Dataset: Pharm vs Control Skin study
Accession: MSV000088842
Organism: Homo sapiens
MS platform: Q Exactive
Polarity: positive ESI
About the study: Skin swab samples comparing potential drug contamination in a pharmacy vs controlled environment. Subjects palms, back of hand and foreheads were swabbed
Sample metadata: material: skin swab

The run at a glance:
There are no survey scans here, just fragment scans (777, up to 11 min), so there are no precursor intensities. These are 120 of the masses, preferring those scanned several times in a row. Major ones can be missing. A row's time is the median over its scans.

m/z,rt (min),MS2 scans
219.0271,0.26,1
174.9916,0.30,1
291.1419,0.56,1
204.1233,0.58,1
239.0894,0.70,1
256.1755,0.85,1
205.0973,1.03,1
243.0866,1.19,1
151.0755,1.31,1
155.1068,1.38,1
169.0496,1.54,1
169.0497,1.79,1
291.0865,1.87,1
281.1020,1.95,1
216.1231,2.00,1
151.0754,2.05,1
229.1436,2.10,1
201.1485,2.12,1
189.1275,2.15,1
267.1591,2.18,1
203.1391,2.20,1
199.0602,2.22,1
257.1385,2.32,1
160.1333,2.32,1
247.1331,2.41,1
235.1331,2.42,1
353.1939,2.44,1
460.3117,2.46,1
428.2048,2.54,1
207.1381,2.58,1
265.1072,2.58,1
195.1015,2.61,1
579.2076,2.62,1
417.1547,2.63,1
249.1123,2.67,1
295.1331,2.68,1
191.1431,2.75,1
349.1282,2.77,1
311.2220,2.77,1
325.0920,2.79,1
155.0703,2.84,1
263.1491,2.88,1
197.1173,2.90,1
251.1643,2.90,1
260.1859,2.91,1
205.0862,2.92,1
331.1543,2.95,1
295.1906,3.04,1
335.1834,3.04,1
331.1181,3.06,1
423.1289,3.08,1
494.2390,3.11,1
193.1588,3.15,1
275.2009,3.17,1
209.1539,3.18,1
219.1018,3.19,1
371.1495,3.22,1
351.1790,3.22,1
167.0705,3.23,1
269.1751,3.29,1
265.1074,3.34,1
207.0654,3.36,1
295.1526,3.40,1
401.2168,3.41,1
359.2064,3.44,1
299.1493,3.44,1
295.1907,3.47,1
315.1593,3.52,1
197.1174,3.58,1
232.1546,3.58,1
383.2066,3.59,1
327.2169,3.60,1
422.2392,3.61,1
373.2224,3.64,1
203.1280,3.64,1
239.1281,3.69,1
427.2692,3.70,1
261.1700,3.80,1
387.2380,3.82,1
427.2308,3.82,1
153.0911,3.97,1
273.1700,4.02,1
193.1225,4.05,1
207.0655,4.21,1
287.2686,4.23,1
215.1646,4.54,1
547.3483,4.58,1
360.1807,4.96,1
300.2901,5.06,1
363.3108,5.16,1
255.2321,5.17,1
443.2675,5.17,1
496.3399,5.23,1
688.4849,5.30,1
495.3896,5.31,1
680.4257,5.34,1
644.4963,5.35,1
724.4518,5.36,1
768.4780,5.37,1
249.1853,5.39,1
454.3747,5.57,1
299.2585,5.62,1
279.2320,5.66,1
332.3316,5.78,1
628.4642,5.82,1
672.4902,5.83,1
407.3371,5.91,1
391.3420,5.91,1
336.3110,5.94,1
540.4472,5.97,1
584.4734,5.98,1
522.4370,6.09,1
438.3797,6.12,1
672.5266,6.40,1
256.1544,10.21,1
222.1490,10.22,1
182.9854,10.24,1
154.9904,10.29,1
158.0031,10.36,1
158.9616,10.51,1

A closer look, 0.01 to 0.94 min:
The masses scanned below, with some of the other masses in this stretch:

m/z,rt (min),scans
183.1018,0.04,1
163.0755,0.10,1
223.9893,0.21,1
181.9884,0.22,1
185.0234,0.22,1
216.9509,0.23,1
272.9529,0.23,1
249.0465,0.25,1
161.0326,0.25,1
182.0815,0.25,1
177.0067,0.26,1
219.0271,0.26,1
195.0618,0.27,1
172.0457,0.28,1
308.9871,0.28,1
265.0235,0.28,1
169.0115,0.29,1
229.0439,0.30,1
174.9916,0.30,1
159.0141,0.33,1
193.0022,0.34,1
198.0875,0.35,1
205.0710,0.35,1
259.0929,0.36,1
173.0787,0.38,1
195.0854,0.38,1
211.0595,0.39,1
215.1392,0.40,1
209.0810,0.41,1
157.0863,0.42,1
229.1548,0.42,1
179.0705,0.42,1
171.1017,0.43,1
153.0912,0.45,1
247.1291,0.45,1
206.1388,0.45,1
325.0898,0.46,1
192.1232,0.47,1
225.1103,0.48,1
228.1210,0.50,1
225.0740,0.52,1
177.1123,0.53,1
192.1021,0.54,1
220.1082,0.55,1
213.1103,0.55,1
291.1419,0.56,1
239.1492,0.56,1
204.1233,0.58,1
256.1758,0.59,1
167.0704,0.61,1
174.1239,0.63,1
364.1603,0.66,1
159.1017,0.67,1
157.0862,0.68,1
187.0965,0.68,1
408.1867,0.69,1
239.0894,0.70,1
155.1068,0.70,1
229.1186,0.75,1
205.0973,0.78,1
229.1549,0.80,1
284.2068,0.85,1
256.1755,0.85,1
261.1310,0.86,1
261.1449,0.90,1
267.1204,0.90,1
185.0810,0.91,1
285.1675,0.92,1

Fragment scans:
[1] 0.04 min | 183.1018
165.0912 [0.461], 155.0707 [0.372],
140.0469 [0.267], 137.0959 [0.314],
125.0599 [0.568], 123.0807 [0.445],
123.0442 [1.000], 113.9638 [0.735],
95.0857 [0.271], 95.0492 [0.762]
C10H15O3+; most likely C10H14O3 as [M+H]+. No structure assigned.
Assigned peaks:
  165.0912 = C10H13O2+ (loss of H2O)
  155.0707 = C8H11O3+ (loss of C2H4)
  140.0469 = C7H8O3+•
  137.0959 = C9H13O+ (loss of CH2O2)
  125.0599 = C7H9O2+ (loss of C3H6O)
  123.0807 = C8H11O+ (loss of C2H4O2)
  123.0442 = C7H7O2+ (loss of C3H8O)
  95.0857 = C7H11+ (loss of C3H4O3)
  95.0492 = C6H7O+ (loss of C4H8O2)

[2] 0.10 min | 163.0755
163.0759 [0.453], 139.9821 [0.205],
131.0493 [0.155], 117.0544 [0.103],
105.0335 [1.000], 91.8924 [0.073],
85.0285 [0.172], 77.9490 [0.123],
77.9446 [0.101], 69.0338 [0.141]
C10H11O2+; most likely C10H10O2 as [M+H]+. No structure assigned.
Assigned peaks:
  163.0759 = C10H11O2+ precursor
  131.0493 = C9H7O+ (loss of CH4O)
  105.0335 = C7H5O+ (loss of C3H6O)
  85.0285 = C4H5O2+ (loss of C6H6)
  69.0338 = C4H5O+ (loss of C6H6O)
Possible structures for C10H10O2 [M+H]+ (probability):
  Benzoylacetone, CC(=O)CC(=O)c1ccccc1, p=0.37
  other, p=0.63

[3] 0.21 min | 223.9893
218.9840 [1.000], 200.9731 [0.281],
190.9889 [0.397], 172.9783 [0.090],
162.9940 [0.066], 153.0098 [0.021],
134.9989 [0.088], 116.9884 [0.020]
Reads as metal adduct ion.

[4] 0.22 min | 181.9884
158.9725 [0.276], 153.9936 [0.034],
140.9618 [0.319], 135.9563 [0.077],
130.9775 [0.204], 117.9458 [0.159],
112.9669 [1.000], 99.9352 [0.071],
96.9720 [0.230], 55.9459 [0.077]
Reads as inorganic or metal-containing ion.

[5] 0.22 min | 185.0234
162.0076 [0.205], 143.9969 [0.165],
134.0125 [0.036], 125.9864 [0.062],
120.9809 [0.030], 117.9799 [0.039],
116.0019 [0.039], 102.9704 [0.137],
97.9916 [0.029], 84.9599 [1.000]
Likely calcium adduct ion: CaC5H9N2O3+.

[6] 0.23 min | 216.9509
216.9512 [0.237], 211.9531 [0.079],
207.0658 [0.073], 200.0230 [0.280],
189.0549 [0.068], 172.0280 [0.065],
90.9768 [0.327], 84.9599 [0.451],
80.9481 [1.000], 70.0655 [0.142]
Reads as inorganic or metal-containing ion. A better scan would help confirm this.

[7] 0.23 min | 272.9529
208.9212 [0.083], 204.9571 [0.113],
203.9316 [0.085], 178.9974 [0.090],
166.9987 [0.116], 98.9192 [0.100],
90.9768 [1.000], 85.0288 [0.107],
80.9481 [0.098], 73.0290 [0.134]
Best ion formula, uncertain: C6H7N2NaO3PS2+.

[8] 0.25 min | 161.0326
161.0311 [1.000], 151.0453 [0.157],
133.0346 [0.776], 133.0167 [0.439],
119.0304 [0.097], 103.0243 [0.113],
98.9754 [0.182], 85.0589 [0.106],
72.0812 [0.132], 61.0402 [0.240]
Unassigned.

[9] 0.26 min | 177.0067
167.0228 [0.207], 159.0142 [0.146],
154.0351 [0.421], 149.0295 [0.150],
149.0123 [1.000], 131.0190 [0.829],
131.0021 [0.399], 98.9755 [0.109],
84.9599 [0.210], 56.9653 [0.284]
Likely calcium adduct ion: CaC4H9O5+. A better scan would help confirm this.

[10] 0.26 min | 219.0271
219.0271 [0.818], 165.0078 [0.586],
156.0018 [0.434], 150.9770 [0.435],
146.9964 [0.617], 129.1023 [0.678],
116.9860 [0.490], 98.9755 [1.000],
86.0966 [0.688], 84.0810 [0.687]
No annotation.

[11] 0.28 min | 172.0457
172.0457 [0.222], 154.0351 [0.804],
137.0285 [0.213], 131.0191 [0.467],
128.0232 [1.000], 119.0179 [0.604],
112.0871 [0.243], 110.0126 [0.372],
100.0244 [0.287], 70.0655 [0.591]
Neutral losses: H2O to 154.0351.

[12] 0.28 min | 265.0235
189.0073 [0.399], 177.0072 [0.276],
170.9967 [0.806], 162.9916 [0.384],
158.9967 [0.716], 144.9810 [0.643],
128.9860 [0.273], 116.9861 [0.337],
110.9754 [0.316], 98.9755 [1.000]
Likely calcium adduct ion: CaC7H13O8+.

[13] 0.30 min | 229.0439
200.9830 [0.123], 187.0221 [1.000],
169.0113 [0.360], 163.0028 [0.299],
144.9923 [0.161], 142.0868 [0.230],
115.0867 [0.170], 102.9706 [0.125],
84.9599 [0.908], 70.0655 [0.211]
No annotation.

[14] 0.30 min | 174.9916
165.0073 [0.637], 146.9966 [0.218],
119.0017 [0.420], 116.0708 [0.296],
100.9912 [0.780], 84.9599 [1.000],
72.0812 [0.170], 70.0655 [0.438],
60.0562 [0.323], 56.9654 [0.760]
Likely calcium adduct ion: CaC4H7O5+.

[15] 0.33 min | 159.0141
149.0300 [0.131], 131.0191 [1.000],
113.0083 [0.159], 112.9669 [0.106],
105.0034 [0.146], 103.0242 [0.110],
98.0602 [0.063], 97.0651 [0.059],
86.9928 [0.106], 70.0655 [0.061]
Neutral losses: CO to 131.0191, CH2O2 to 113.0083.

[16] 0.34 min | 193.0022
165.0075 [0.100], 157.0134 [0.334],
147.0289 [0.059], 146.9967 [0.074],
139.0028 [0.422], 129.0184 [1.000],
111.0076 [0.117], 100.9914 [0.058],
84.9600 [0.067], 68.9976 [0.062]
Likely calcium adduct ion: CaC4H9O6+.

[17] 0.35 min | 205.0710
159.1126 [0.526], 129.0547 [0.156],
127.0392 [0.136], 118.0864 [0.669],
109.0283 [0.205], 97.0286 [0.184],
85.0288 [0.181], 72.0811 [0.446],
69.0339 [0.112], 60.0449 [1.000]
Ion formula C8H13O6+; adduct and structure open. A better scan would help confirm this. Much of the strong signal is not assigned to this ion.

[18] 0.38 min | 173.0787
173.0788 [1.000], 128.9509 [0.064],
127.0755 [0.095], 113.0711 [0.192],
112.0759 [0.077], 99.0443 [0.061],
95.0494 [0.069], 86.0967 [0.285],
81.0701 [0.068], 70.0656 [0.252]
Small ions: 113.0711 C5H9N2O+, 99.0443 C5H7O2+, 70.0656 C4H8N+.

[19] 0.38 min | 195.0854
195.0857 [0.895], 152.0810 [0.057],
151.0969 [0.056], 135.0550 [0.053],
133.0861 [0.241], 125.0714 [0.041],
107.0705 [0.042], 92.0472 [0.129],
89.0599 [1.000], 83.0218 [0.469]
C6H12N4NaO2+; most likely C6H12N4O2 as [M+Na]+. No structure assigned.
Assigned peaks:
  195.0857 = C6H12N4NaO2+ precursor
  125.0714 = C6H9N2O+ (loss of H3N2NaO)
  92.0472 = C4H7NNa+
  89.0599 = C4H9O2+
Possible structures for C6H12N4O2 [M+Na]+ (probability):
  NC(=O)NC1CCCN1C(N)=O (in silico), p=0.16
  Crotonylidene diurea, CC1CC(NC(N)=O)NC(=O)N1, p=0.10
  other, p=0.74

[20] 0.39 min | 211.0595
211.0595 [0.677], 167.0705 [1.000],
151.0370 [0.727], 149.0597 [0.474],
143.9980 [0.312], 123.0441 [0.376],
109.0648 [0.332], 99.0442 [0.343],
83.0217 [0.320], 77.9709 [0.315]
Appears at about the same time as scan 19, and the two masses fit one molecule, C6H12N4O2, as [M+Na]+ there and [M+K]+ here. Going by this scan only: Neutral losses: CO2 to 167.0705. Small ions: 167.0705 C9H11O3+, 123.0441 C7H7O2+, 109.0648 C7H9O+, 99.0442 C5H7O2+.

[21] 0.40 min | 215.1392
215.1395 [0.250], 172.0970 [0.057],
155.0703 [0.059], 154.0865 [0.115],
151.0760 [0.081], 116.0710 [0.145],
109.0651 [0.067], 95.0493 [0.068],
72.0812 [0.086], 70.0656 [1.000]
C10H19N2O3+; most likely C10H18N2O3 as [M+H]+. No structure assigned. Likely class: Carboxylic acids and derivatives.
Assigned peaks:
  215.1395 = C10H19N2O3+ precursor
  172.0970 = C8H14NO3+ (loss of C2H5N)
  155.0703 = C8H11O3+ (loss of C2H8N2)
  154.0865 = C8H12NO2+ (loss of C2H7NO)
  151.0760 = C9H11O2+
  116.0710 = C5H10NO2+ (loss of C5H9NO)
  109.0651 = C7H9O+
  95.0493 = C6H7O+
  72.0812 = C4H10N+
  70.0656 = C4H8N+
Possible structures for C10H18N2O3 [M+H]+ (probability):
  H-Pro-Val-OH, CC(C)C(NC(=O)C1CCCN1)C(=O)O, p=0.11
  other, p=0.89

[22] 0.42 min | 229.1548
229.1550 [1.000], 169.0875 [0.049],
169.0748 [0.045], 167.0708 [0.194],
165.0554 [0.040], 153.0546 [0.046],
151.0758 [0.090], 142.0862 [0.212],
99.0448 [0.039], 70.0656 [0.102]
C11H21N2O3+; most likely C11H20N2O3 as [M+H]+. No structure assigned.
Assigned peaks:
  229.1550 = C11H21N2O3+ precursor
  151.0758 = C9H11O2+
  142.0862 = C7H12NO2+ (loss of C4H9NO)
  99.0448 = C5H7O2+
  70.0656 = C4H8N+

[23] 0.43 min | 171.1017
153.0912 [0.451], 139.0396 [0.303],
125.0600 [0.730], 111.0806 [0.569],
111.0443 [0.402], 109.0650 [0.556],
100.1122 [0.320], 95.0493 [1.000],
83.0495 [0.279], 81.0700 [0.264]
C9H15O3+; most likely C9H14O3 as [M+H]+. No structure assigned.
Assigned peaks:
  153.0912 = C9H13O2+ (loss of H2O)
  125.0600 = C7H9O2+ (loss of C2H6O)
  111.0806 = C7H11O+ (loss of C2H4O2)
  111.0443 = C6H7O2+ (loss of C3H8O)
  109.0650 = C7H9O+ (loss of C2H6O2)
  95.0493 = C6H7O+ (loss of C3H8O2)
  83.0495 = C5H7O+ (loss of C4H8O2)
  81.0700 = C6H9+ (loss of C3H6O3)

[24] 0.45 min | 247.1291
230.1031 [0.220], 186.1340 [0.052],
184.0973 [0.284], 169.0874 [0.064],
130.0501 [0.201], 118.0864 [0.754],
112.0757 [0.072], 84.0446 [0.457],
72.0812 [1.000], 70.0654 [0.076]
[M+H]+ of C10H18N2O5, probably gamma-glutamylvaline, CC(C)C(NC(=O)CCC(N)C(=O)O)C(=O)O. Likely class: Carboxylic acids and derivatives.
Assigned peaks:
  230.1031 = C10H16NO5+ (loss of NH3)
  184.0973 = C9H14NO3+ (loss of CH5NO2)
  130.0501 = C5H8NO3+ from *C(=O)CCC(N)C(=O)O
  118.0864 = C5H12NO2+ from *NC(C(=O)O)C(C)C
  112.0757 = C6H10NO+
  84.0446 = C4H6NO+
  72.0812 = C4H10N+ valine immonium
  70.0654 = C4H8N+
Possible structures for C10H18N2O5 [M+H]+ (probability):
  gamma-glutamylvaline, CC(C)C(NC(=O)CCC(N)C(=O)O)C(=O)O, p=0.70
  2-amino-5-[[(1S)-1-carboxybutyl]amino]-5-oxopentanoic acid, CCCC(NC(=O)CCC(N)C(=O)O)C(=O)O, p=0.04
  other, p=0.26

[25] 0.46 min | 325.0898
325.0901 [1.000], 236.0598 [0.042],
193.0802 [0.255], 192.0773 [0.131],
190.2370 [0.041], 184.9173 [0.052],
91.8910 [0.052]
Ion formula C13H18NaO8+; adduct and structure open. Another ion of the same compound would help confirm this.

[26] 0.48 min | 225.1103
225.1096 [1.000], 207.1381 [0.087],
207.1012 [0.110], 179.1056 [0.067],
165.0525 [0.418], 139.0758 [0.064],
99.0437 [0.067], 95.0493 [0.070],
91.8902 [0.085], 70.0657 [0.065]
Neutral losses: CH2O2 to 179.1056. Small ions: 99.0437 C5H7O2+, 70.0657 C4H8N+.

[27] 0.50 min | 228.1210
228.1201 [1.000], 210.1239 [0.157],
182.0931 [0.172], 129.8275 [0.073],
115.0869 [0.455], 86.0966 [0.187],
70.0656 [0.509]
Best ion formula, uncertain: C9H19NNaO4+. Another ion of the same compound would help confirm this.

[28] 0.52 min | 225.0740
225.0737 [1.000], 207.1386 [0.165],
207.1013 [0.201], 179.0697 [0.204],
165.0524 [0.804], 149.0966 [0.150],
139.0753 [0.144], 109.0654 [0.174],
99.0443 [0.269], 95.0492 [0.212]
Neutral losses: CH2O2 to 179.0697, C2H4O2 to 165.0524. Small ions: 109.0654 C7H9O+, 99.0443 C5H7O2+, 95.0492 C6H7O+. Tentative formulas, best first: C9H14NaO5+, score 0.11.

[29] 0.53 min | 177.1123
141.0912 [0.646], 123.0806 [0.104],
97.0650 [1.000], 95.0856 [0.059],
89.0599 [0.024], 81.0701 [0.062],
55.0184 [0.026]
C8H17O4+; most likely C8H16O4 as [M+H]+. No structure assigned.
Assigned peaks:
  141.0912 = C8H13O2+ (loss of 2 H2O)
  123.0806 = C8H11O+ (loss of 3 H2O)
  97.0650 = C6H9O+
  95.0856 = C7H11+
  81.0701 = C6H9+
Possible structures for C8H16O4 [M+H]+ (probability):
  CC(O)C1(O)CCC(O)OC1C (in silico), p=0.08
  2,3-Dihydropyrenophorolic acid, CC(O)CCC(O)CCC(=O)O, p=0.04
  other, p=0.88

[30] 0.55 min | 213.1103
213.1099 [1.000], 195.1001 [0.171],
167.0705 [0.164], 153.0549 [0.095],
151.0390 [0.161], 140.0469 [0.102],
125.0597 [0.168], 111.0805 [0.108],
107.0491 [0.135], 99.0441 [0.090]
Best ion formula, uncertain: C9H18NaO4+. A better scan would help confirm this.

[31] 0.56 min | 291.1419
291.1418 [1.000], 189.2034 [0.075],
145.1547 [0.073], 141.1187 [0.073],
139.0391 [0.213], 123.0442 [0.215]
C11H24NaO7+; most likely C11H24O7 as [M+Na]+. No structure assigned. Likely class: Glycerolipids. Another ion of the same compound would help confirm this.
Assigned peaks:
  291.1418 = C11H24NaO7+ precursor
  139.0391 = C7H7O3+
  123.0442 = C7H7O2+

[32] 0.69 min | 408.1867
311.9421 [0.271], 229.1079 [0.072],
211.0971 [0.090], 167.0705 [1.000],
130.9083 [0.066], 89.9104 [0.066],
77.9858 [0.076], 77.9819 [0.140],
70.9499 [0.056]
C17H30NO10+; most likely C17H26O10 as [M+NH4]+. No structure assigned.
Assigned peaks:
  229.1079 = C11H17O5+
  211.0971 = C11H15O4+
  167.0705 = C9H11O3+
Possible structures for C17H26O10 [M+NH4]+ (probability):
  COc1cc(CC(O)CO)cc(OC)c1OC1OC(CO)C(O)C(O)C1O, p=0.22
  Todatriol glucoside, COc1cc(CC(O)COC2OC(CO)C(O)C(O)C2O)cc(O)c1OC, p=0.13
  other, p=0.65

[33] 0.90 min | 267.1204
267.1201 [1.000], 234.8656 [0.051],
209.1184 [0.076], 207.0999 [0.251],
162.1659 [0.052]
Ion formula C12H20NaO5+; adduct and structure open.
Assigned peaks:
  267.1201 = C12H20NaO5+ precursor
  209.1184 = C12H17O3+
  207.0999 = C10H16NaO3+ (loss of C2H4O2)

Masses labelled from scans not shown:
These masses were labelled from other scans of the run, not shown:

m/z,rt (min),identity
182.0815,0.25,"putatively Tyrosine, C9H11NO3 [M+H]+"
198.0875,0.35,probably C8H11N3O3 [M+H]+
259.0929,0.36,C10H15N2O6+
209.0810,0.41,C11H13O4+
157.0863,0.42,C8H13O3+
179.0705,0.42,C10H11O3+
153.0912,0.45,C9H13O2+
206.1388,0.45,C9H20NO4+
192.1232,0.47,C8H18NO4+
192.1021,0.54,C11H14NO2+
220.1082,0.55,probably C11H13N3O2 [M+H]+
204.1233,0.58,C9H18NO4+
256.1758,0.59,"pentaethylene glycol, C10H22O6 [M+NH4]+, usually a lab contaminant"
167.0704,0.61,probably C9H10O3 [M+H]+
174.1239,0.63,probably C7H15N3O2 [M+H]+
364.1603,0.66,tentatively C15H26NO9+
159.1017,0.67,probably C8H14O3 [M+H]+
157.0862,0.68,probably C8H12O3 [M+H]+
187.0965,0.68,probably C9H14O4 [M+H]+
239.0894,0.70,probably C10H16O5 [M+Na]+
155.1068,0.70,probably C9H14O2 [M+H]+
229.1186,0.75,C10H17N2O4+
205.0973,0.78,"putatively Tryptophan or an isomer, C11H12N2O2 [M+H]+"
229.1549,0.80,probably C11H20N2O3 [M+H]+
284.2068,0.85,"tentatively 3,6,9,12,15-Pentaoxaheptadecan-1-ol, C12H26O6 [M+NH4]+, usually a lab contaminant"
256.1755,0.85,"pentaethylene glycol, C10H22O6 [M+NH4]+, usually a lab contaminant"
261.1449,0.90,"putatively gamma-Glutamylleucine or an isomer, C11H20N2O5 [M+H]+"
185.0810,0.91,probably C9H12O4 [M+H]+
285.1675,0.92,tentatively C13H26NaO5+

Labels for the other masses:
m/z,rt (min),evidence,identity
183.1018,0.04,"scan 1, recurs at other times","probably C10H14O3 [M+H]+ (perhaps background, or a peak's tail)"
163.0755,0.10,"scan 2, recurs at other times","probably C10H10O2 [M+H]+ (perhaps background, or a peak's tail)"
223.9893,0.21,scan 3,probably a metal adduct ion
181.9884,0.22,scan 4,probably an inorganic or metal-containing ion
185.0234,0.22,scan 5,probably a calcium adduct ion
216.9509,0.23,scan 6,probably an inorganic or metal-containing ion
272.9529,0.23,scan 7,tentatively C6H7N2NaO3PS2+
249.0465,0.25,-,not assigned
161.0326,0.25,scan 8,not assigned
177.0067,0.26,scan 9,probably a calcium adduct ion
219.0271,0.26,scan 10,not assigned
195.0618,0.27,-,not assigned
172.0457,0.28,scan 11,not assigned
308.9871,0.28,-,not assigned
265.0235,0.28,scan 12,probably a calcium adduct ion
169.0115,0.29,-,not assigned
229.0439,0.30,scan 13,not assigned
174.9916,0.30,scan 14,probably a calcium adduct ion
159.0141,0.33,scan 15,not assigned
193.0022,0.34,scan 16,probably a calcium adduct ion
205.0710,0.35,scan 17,probably C8H13O6+ (the spectrum may be mixed)
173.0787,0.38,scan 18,not assigned
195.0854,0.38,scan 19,probably C6H12N4O2 [M+Na]+
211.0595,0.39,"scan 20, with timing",probably [M+K]+ of the molecule that gives 195.0854 (C6H12N4O2)
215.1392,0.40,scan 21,probably C10H18N2O3 [M+H]+
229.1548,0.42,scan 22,probably C11H20N2O3 [M+H]+
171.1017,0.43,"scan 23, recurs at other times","probably C9H14O3 [M+H]+ (perhaps background, or a peak's tail)"
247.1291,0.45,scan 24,"likely gamma-glutamylvaline, C10H18N2O5 [M+H]+"
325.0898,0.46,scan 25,probably C13H18NaO8+
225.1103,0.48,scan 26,not assigned
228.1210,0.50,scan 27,tentatively C9H19NNaO4+
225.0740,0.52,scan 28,not assigned
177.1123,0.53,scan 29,probably C8H16O4 [M+H]+
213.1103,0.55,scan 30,tentatively C9H18NaO4+
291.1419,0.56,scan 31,probably C11H24O7 [M+Na]+
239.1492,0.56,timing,"probably [M+H]+ of the molecule that gives 256.1758 (pentaethylene glycol), usually a lab contaminant"
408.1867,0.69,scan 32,probably C17H26O10 [M+NH4]+
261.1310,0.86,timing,"probably [M+Na]+ of the molecule that gives 256.1755 (pentaethylene glycol), usually a lab contaminant"
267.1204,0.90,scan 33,C12H20NaO5+

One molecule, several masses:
- At 0.38 min, 2 masses probably come from one molecule, C6H12N4O2: 195.0854 [M+Na]+ and 211.0595 [M+K]+.
- At 0.59 min, 2 masses probably come from one molecule, pentaethylene glycol (C10H22O6), usually a lab contaminant: 256.1758 [M+NH4]+ and 239.1492 [M+H]+.
- At 0.85 min, 2 masses probably come from one molecule, pentaethylene glycol (C10H22O6), usually a lab contaminant: 256.1755 [M+NH4]+ and 261.1310 [M+Na]+.